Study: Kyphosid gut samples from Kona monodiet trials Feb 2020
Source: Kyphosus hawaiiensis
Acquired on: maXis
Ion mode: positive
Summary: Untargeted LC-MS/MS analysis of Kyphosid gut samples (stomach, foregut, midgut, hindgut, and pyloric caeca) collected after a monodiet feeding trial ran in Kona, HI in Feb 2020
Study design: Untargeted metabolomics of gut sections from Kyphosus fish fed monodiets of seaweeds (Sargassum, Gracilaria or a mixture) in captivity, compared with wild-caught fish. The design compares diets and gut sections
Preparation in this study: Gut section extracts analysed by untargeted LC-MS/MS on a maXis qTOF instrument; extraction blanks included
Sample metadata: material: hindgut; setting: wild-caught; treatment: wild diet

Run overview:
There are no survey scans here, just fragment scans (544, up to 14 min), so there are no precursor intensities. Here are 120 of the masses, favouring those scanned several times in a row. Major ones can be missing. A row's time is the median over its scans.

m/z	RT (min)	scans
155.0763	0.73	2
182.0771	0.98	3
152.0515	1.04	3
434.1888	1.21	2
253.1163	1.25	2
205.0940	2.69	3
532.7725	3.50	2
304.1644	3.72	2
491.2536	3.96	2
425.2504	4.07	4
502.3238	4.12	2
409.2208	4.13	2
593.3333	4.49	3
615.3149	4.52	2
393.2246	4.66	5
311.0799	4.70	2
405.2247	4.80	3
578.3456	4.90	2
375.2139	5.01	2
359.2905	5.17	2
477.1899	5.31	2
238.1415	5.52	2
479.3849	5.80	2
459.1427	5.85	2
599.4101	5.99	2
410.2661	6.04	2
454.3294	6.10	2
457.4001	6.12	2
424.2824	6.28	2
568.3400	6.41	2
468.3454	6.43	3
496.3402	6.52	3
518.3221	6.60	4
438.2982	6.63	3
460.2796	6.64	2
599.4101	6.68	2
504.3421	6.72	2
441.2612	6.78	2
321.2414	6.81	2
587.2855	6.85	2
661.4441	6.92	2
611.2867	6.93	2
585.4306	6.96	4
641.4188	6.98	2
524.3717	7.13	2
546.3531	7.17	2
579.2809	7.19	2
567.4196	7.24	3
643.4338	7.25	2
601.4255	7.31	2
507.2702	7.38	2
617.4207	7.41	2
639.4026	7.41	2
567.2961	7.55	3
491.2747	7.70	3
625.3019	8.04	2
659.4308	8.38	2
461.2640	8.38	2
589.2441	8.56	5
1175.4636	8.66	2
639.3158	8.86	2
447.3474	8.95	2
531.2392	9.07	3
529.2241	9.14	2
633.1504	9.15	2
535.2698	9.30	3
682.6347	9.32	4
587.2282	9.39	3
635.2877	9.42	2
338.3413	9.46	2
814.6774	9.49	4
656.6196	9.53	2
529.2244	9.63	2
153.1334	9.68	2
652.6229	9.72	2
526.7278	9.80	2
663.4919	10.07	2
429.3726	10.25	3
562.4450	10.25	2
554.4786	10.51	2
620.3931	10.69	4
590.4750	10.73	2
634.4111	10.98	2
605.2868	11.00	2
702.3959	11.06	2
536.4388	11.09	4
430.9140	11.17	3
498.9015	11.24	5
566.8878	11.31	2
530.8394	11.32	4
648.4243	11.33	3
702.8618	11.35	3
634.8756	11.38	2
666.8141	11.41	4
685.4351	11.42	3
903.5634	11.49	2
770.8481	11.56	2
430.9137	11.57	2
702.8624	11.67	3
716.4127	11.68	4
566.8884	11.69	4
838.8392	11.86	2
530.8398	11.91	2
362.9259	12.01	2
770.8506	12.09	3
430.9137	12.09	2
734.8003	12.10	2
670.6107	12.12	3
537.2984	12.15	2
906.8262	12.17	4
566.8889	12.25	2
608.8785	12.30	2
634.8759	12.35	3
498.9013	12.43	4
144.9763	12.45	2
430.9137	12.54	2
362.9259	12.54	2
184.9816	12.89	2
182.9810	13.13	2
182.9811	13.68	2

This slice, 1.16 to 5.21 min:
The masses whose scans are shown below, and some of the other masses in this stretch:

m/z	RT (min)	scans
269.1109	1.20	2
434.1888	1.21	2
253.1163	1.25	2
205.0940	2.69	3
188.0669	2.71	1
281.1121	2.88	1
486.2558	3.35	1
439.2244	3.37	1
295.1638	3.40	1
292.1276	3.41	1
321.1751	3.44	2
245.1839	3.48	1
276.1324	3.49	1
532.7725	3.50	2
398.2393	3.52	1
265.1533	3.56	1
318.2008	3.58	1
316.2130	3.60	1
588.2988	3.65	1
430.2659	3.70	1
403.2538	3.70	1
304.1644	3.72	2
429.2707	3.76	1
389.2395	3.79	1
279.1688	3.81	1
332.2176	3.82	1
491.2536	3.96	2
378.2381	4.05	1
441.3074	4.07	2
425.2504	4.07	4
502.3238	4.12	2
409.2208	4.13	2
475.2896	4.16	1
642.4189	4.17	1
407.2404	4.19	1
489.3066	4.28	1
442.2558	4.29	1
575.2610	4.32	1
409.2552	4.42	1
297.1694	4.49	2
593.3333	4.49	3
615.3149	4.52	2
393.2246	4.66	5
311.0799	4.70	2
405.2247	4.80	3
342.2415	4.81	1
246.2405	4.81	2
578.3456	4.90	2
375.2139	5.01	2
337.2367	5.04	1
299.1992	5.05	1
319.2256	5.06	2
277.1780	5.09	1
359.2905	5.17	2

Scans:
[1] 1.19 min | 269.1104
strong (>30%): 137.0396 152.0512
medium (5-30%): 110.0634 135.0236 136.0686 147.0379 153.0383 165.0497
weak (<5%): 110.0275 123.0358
Ion formula probably C10H18N2NaO5+. This ion alone may not settle the call. Some main peaks are unassigned, so the spectrum may be mixed.

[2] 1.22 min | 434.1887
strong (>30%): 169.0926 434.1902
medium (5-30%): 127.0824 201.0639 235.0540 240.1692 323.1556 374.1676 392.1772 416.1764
Ion formula probably C17H32N5O4S2+. Estimated probability 0.53.
Assigned peaks:
  m/z 235.0540 C11H11N2O2S+
  m/z 323.1556 C12H27N4O2S2+
  m/z 374.1676 C15H28N5O2S2+ (loss of C2H4O2)
  m/z 392.1772 C15H30N5O3S2+ (loss of C2H2O)
  m/z 416.1764 C17H30N5O3S2+ (loss of H2O)
  m/z 434.1902 C17H32N5O4S2+ precursor

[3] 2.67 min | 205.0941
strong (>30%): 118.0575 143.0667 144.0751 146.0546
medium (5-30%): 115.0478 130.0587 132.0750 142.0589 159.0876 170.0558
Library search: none. No confident formula. Neutral losses: H2O + NH3 to 170.0558, CH2O2 to 159.0876.

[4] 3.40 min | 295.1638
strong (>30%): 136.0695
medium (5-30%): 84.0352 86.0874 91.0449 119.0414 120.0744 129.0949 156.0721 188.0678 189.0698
The ion is C15H23N2O4+. A better scan would help confirm this. Some main peaks are unassigned, so the spectrum may be mixed.

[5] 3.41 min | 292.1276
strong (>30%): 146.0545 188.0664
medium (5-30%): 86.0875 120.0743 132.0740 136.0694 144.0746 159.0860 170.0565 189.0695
Ion C14H18N3O4+, likely [M+H]+ of C14H17N3O4; structure open. Some main peaks are unassigned, so the spectrum may be mixed.

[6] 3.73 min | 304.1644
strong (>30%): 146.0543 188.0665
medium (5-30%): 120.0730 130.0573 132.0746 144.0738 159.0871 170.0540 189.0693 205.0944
The ion is C16H22N3O3+. A better scan would help confirm this. Some main peaks are unassigned, so the spectrum may be mixed.

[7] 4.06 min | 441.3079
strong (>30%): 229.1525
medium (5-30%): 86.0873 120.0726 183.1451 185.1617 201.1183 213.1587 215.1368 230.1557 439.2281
The ion is C22H41N4O5+. A better scan would help confirm this.

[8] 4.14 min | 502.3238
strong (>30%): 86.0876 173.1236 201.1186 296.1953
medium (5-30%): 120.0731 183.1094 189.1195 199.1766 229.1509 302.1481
The ion is C23H44N5O7+. A better scan would help confirm this. Some main peaks are unassigned, so the spectrum may be mixed.

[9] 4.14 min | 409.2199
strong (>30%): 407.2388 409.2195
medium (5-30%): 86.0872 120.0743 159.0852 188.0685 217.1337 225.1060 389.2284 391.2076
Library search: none. No confident formula. Neutral losses: H2O to 391.2076.

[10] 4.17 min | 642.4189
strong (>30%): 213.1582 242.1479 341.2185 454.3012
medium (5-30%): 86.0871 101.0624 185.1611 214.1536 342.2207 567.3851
Ion formula probably C30H56N7O8+. Estimated probability 0.57.
Ranked candidates for C30H55N7O8 [M+H]+:
  0.18 CC(C)CC(N)C(=O)NC(CC(C)C)C(=O)NC(CCC(N)=O)C(=O)NCC(=O)NC(CC(C)C)C(=O)NC(C(=O)O)C(C)C
  0.82 other
Assigned peaks:
  m/z 242.1479 C9H18N6O2+•
  m/z 454.3012 C22H40N5O5+
  m/z 567.3851 C28H51N6O6+ (loss of C2H5NO2)

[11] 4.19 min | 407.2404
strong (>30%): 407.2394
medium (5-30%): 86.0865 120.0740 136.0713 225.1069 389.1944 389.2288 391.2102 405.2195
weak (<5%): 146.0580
Ion formula probably C21H36NaO6+.

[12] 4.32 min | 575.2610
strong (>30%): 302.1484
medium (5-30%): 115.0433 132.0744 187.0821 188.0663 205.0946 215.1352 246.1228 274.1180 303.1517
The ion is C30H35N6O6+. Estimated probability 0.98. Likely class: Polypeptides.
Assigned peaks:
  m/z 187.0821 C6H11N4O3+
  m/z 188.0663 C6H10N3O4+
  m/z 246.1228 C13H16N3O2+
  m/z 274.1180 C14H16N3O3+

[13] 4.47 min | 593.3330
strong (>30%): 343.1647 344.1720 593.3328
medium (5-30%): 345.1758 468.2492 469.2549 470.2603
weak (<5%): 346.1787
Ion C33H45N4O6+, likely [M+H]+ of C33H44N4O6; structure open. Estimated probability 0.73. Likely class: Tetrapyrroles and derivatives.
Ranked candidates for C33H44N4O6 [M+H]+:
  0.16 CCC1=C(C)C(Cc2[nH]c(C=C3N=C(CC4NC(=O)C(C)C4CC)C(C)=C3CCC(=O)O)c(CCC(=O)O)c2C)NC1=O (in silico)
  0.84 other
Assigned peaks:
  m/z 343.1647 C19H23N2O4+
  m/z 344.1720 C19H24N2O4+•
  m/z 468.2492 C26H34N3O5+
  m/z 469.2549 C26H35N3O5+•
  m/z 593.3328 C33H45N4O6+ precursor

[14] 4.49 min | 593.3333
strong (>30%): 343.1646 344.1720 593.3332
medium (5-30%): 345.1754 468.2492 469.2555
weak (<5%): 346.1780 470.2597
Ion C33H45N4O6+, likely [M+H]+ of C33H44N4O6; structure open. Estimated probability 0.74. Likely class: Tetrapyrroles and derivatives.
Ranked candidates for C33H44N4O6 [M+H]+:
  0.16 CCC1=C(C)C(Cc2[nH]c(C=C3N=C(CC4NC(=O)C(C)C4CC)C(C)=C3CCC(=O)O)c(CCC(=O)O)c2C)NC1=O (in silico)
  0.84 other
Assigned peaks:
  m/z 343.1646 C19H23N2O4+
  m/z 344.1720 C19H24N2O4+•
  m/z 468.2492 C26H34N3O5+
  m/z 469.2555 C26H35N3O5+•
  m/z 593.3332 C33H45N4O6+ precursor

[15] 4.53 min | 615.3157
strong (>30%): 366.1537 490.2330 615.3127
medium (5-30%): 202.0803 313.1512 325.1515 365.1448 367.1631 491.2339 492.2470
Elutes with scan 13, and together they fit one molecule, C33H44N4O6, as [M+H]+ there and [M+Na]+ here. [M+Na]+ of C33H44N4O6; best candidate, uncertain: Urobilinogen, CCC1=C(C)C(Cc2[nH]c(Cc3[nH]c(CC4NC(=O)C(C)=C4CC)c(C)c3CCC(=O)O)c(CCC(=O)O)c2C)NC1=O. Estimated probability 0.58. Likely class: Tetrapyrroles and derivatives.
Ranked candidates for C33H44N4O6 [M+Na]+:
  0.58 Urobilinogen, CCC1=C(C)C(Cc2[nH]c(Cc3[nH]c(CC4NC(=O)C(C)=C4CC)c(C)c3CCC(=O)O)c(CCC(=O)O)c2C)NC1=O
  0.05 CCC1=C(C)C(Cc2[nH]c(Cc3[nH]c(CC4NC(=O)C(CC)=C4C)c(C)c3CCC(=O)O)c(CCC(=O)O)c2C)NC1=O
  0.37 other
Assigned peaks:
  m/z 202.0803 C5H13N3NaO4+
  m/z 491.2339 C32H31N2O3+
  m/z 615.3127 C33H44N4NaO6+ precursor

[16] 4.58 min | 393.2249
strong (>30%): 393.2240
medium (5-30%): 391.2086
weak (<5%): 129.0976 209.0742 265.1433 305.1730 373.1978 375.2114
Ion C20H34NaO6+, likely [M+Na]+ of C20H34O6; structure open.

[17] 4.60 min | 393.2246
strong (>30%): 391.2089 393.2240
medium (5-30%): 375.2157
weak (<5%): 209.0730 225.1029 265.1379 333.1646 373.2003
Ion C20H34NaO6+, likely [M+Na]+ of C20H34O6; structure open.

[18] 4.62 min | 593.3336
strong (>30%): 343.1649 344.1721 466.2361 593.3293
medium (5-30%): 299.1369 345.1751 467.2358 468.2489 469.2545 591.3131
Elutes with scan 15, and together they fit one molecule, C33H44N4O6, as [M+Na]+ there and [M+H]+ here. That would make the ion C33H45N4O6+.
Ranked candidates for C33H44N4O6 [M+H]+:
  0.12 CCC1=C(C)C(=O)NC1CC1=NC(=Cc2[nH]c(CC3NC(=O)C(CC)C3C)c(C)c2CCC(=O)O)C(CCC(=O)O)=C1C (in silico)
  0.04 CCC=C(C)C(Cc1[nH]c(C=C2N=C(CC3NC(=O)C(C)=C3CC)C(C)=C2CCC(=O)O)c(CCC(=O)O)c1C)NC=O
  0.84 other
Assigned peaks:
  m/z 299.1369 C14H21NO6+•
  m/z 343.1649 C19H23N2O4+
  m/z 344.1721 C19H24N2O4+•
  m/z 468.2489 C26H34N3O5+
  m/z 593.3293 C33H45N4O6+ precursor

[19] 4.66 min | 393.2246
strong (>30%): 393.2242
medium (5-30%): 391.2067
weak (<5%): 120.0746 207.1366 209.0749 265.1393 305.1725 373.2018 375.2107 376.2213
The ion is C20H34NaO6+. A better scan would help confirm this.

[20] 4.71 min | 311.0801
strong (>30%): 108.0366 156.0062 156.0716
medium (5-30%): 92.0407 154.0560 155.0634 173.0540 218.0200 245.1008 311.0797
Likely Sulfadimethoxine, COc1cc(NS(=O)(=O)c2ccc(N)cc2)nc(OC)n1 or a close isomer (C12H14N4O4S, [M+H]+). Estimated probability 0.73.
Ranked candidates for C12H14N4O4S [M+H]+:
  0.24 Sulfadimethoxine, COc1cc(NS(=O)(=O)c2ccc(N)cc2)nc(OC)n1
  0.11 Sulfadoxine, COc1ncnc(NS(=O)(=O)c2ccc(N)cc2)c1OC
  0.03 sulphamoprine, COc1cc(OC)nc(NS(=O)(=O)c2ccc(N)cc2)n1
  0.62 other
Assigned peaks:
  m/z 154.0560 C7H10N2S+•
  m/z 155.0634 C7H11N2S+
  m/z 311.0797 C12H15N4O4S+ precursor

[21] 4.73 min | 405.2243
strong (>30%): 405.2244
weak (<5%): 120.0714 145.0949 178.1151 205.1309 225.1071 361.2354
Ion formula probably C21H34NaO6+. A better scan would help confirm this.

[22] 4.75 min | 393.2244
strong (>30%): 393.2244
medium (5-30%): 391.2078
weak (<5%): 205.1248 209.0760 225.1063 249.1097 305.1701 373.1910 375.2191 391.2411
Ion C20H34NaO6+, likely [M+Na]+ of C20H34O6; structure open.

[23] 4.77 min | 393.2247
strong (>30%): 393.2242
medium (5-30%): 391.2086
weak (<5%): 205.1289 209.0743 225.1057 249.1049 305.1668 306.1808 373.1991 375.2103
Ion C20H34NaO6+, likely [M+Na]+ of C20H34O6; structure open.

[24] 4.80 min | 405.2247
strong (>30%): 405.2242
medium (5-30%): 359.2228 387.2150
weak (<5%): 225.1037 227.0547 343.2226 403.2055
Ion formula probably C21H34NaO6+. Estimated probability 0.87.
Assigned peaks:
  m/z 227.0547 C10H11O6+
  m/z 343.2226 C20H32NaO3+ (loss of CH2O3)
  m/z 387.2150 C21H32NaO5+ (loss of H2O)
  m/z 405.2242 C21H34NaO6+ precursor

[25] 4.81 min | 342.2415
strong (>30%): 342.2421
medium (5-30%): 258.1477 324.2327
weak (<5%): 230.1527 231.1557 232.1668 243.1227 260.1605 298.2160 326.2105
The ion is C22H32NO2+. A better scan would help confirm this.

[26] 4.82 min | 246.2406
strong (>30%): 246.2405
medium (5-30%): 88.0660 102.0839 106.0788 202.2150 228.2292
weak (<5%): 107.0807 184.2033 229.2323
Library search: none. No confident formula. Neutral losses: H2O to 228.2292.

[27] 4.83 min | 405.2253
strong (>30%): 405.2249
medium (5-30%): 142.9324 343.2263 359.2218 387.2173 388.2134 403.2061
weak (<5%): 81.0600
Ion formula probably C21H34NaO6+. A better scan would help confirm this.

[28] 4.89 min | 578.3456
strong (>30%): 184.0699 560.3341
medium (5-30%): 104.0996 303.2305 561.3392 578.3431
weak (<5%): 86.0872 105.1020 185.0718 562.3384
Ion formula probably C28H53NO9P+.

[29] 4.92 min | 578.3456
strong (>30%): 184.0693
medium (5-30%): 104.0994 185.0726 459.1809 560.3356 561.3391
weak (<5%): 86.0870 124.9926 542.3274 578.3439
Ion formula probably C28H53NO9P+.

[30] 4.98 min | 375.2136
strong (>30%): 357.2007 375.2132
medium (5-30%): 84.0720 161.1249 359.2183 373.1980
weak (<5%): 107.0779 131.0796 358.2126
Ion formula probably C20H32NaO5+. A better scan would help confirm this.

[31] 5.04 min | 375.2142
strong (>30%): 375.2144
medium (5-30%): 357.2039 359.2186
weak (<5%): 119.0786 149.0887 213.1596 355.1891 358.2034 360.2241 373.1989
Ion C20H32NaO5+, likely [M+Na]+ of C20H32O5; structure open. Estimated probability 0.98.
Ranked candidates for C20H32O5 [M+Na]+:
  0.33 Prostaglandin E2, CCCCCC(O)C=CC1C(O)CC(=O)C1CC=CCCCC(=O)O
  0.18 PGI2, CCCCCC(O)C=CC1C(O)CC2OC(=CCCCC(=O)O)CC21
  0.16 CC1(CC(=O)O)CCC2(O1)C(CO)=CCC1C(C)(C)C(O)CCC12C
  0.09 CC(C)C1C=C2C(O)CC3C(C)(C(=O)O)CCCC3(C)C2(O)C(O)C1
  0.04 Prostaglandin H2, CCCCCC(O)C=CC1C2CC(OO2)C1CC=CCCCC(=O)O
  0.20 other
Assigned peaks:
  m/z 357.2039 C20H30NaO4+ (loss of H2O)
  m/z 375.2144 C20H32NaO5+ precursor

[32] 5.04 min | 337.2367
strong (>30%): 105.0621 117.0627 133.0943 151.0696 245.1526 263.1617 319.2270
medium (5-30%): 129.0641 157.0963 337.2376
Ion formula probably C20H33O4+. A better scan would help confirm this. Some main peaks are unassigned, so the spectrum may be mixed.

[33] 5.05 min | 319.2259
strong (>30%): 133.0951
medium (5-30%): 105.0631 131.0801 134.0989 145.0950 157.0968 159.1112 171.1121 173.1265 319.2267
Ion formula probably C20H31O3+. A better scan would help confirm this. Some main peaks are unassigned, so the spectrum may be mixed.

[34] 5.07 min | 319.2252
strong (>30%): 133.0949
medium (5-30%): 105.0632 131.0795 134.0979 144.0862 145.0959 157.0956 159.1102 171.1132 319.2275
Ion formula probably C20H31O3+. A better scan would help confirm this. Some main peaks are unassigned, so the spectrum may be mixed.

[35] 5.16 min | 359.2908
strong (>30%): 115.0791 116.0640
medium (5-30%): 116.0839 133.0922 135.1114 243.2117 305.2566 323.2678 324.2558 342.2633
Ion formula probably C19H39N2O4+. Some main peaks are unassigned, so the spectrum may be mixed.

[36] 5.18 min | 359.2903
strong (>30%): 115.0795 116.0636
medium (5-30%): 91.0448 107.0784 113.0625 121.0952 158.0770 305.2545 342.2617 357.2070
Ion formula probably C19H39N2O4+. Some main peaks are unassigned, so the spectrum may be mixed.

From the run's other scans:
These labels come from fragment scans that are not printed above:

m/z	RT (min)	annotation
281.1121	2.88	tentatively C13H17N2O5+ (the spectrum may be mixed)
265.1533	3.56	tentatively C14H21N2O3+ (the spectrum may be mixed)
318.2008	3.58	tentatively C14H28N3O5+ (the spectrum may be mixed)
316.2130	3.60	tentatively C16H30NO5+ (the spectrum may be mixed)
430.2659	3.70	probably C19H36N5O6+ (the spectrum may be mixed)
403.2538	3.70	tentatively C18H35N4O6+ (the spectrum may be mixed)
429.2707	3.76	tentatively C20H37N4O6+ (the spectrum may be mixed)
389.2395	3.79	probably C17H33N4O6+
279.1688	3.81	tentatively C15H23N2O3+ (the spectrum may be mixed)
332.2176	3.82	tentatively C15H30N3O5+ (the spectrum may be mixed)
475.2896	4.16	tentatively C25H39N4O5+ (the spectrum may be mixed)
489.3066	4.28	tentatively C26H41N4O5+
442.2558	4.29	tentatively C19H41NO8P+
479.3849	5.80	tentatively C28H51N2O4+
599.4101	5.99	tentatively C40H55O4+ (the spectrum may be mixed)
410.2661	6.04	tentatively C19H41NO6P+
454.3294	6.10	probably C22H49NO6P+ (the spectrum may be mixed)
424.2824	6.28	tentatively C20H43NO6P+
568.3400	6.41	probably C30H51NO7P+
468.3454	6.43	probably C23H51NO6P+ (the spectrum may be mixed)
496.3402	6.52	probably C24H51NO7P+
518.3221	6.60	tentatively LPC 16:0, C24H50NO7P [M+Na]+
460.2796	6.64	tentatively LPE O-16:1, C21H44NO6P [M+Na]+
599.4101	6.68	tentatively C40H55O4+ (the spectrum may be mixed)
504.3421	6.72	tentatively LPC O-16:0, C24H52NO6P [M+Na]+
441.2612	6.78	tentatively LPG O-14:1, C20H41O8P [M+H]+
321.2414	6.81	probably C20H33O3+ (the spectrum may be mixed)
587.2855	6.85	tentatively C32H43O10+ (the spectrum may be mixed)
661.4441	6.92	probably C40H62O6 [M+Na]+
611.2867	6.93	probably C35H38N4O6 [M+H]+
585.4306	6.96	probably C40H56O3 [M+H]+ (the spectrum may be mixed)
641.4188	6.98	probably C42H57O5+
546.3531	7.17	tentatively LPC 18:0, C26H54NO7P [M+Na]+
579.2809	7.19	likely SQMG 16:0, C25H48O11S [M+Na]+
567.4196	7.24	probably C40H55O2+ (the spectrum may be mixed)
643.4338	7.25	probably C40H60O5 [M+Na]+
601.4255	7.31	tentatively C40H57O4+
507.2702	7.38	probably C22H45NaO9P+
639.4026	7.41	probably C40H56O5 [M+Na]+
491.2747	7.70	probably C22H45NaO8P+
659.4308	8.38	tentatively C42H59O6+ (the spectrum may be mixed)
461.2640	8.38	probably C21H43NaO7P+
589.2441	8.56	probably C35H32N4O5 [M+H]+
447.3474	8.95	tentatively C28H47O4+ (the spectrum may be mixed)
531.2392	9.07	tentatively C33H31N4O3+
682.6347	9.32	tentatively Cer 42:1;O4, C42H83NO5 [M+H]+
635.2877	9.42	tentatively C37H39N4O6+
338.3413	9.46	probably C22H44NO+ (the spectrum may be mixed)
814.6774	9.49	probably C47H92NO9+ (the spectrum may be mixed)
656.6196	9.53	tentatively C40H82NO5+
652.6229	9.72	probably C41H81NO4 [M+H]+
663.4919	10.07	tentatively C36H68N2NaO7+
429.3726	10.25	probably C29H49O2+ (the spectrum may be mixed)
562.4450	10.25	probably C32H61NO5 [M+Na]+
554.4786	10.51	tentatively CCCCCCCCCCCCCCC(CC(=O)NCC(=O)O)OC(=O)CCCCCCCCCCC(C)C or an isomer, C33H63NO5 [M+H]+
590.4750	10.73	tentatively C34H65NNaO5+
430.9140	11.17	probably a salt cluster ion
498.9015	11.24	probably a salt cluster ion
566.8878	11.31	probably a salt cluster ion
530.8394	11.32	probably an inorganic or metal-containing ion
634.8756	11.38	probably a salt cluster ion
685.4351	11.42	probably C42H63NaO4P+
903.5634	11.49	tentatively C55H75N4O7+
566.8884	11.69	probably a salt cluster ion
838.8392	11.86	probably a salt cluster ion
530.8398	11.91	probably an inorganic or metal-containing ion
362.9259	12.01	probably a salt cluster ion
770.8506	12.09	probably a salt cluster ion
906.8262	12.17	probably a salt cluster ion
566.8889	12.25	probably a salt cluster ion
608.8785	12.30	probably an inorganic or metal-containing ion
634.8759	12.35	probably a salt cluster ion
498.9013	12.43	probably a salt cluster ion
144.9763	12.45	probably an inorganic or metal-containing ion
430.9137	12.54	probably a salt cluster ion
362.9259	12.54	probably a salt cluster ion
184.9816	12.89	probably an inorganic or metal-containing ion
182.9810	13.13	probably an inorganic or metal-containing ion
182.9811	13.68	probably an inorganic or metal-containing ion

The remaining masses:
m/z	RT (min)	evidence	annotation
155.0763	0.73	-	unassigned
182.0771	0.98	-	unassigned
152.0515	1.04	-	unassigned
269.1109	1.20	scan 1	tentatively C10H18N2NaO5+ (the spectrum may be mixed)
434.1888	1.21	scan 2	tentatively C17H32N5O4S2+
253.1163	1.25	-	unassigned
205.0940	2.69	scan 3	unassigned
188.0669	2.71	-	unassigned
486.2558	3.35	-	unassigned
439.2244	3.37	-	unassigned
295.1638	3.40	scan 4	probably C15H23N2O4+ (the spectrum may be mixed)
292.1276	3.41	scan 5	probably C14H17N3O4 [M+H]+ (the spectrum may be mixed)
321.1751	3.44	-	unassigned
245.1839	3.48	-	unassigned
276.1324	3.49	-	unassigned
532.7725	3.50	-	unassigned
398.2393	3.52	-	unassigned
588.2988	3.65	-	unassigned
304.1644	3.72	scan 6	probably C16H22N3O3+ (the spectrum may be mixed)
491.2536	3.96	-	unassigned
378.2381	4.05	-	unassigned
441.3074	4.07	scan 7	probably C22H41N4O5+
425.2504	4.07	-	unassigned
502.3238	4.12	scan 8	probably C23H44N5O7+ (the spectrum may be mixed)
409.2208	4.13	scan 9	unassigned
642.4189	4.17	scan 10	tentatively C30H56N7O8+
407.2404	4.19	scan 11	tentatively C21H36NaO6+
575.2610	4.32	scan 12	C30H35N6O6+
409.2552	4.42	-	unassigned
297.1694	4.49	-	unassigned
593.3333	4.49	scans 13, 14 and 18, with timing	probably [M+H]+ of the molecule that gives 615.3149 (tentatively Urobilinogen)
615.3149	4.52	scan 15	tentatively Urobilinogen, C33H44N4O6 [M+Na]+
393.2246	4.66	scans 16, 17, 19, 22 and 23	probably C20H34O6 [M+Na]+
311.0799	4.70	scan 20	likely Sulfadimethoxine or an isomer, C12H14N4O4S [M+H]+, often an added standard
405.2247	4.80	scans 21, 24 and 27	tentatively C21H34NaO6+
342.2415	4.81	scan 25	probably C22H32NO2+
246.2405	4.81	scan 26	unassigned
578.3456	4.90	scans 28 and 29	tentatively C28H53NO9P+
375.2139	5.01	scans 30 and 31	probably C20H32O5 [M+Na]+
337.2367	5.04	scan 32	tentatively C20H33O4+ (the spectrum may be mixed)
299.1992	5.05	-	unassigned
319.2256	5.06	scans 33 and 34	tentatively C20H31O3+ (the spectrum may be mixed)
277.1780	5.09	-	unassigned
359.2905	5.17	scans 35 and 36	tentatively C19H39N2O4+ (the spectrum may be mixed)
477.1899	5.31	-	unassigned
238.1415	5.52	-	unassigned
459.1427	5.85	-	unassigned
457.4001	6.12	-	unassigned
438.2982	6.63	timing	probably [M+H]+ of the molecule that gives 460.2796 (tentatively LPE O-16:1)
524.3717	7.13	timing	probably [M+H]+ of the molecule that gives 546.3531 (tentatively LPC 18:0)
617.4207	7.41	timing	probably [M+H]+ of the molecule that gives 639.4026 (C40H56O5)
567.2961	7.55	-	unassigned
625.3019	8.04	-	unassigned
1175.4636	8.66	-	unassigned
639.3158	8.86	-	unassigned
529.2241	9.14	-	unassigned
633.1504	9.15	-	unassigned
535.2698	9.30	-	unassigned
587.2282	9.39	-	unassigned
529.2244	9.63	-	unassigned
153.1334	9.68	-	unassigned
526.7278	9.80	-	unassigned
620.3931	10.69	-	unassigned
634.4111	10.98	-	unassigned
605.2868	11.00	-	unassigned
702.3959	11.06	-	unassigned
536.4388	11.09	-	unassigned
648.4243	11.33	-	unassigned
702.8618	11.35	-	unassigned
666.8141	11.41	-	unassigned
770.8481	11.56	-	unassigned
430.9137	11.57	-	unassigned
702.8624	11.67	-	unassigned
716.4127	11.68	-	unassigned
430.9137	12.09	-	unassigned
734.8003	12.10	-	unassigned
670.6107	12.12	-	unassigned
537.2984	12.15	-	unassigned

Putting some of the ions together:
- At 4.52 min, 2 masses probably come from one molecule, tentatively Urobilinogen (C33H44N4O6): 615.3149 [M+Na]+ and 593.3333 [M+H]+.
- At 6.64 min, 2 masses probably come from one molecule, tentatively LPE O-16:1 (C21H44NO6P): 460.2796 [M+Na]+ and 438.2982 [M+H]+.
- At 7.17 min, 2 masses probably come from one molecule, tentatively LPC 18:0 (C26H54NO7P): 546.3531 [M+Na]+ and 524.3717 [M+H]+.
- At 7.41 min, 2 masses probably come from one molecule, C40H56O5: 639.4026 [M+Na]+ and 617.4207 [M+H]+.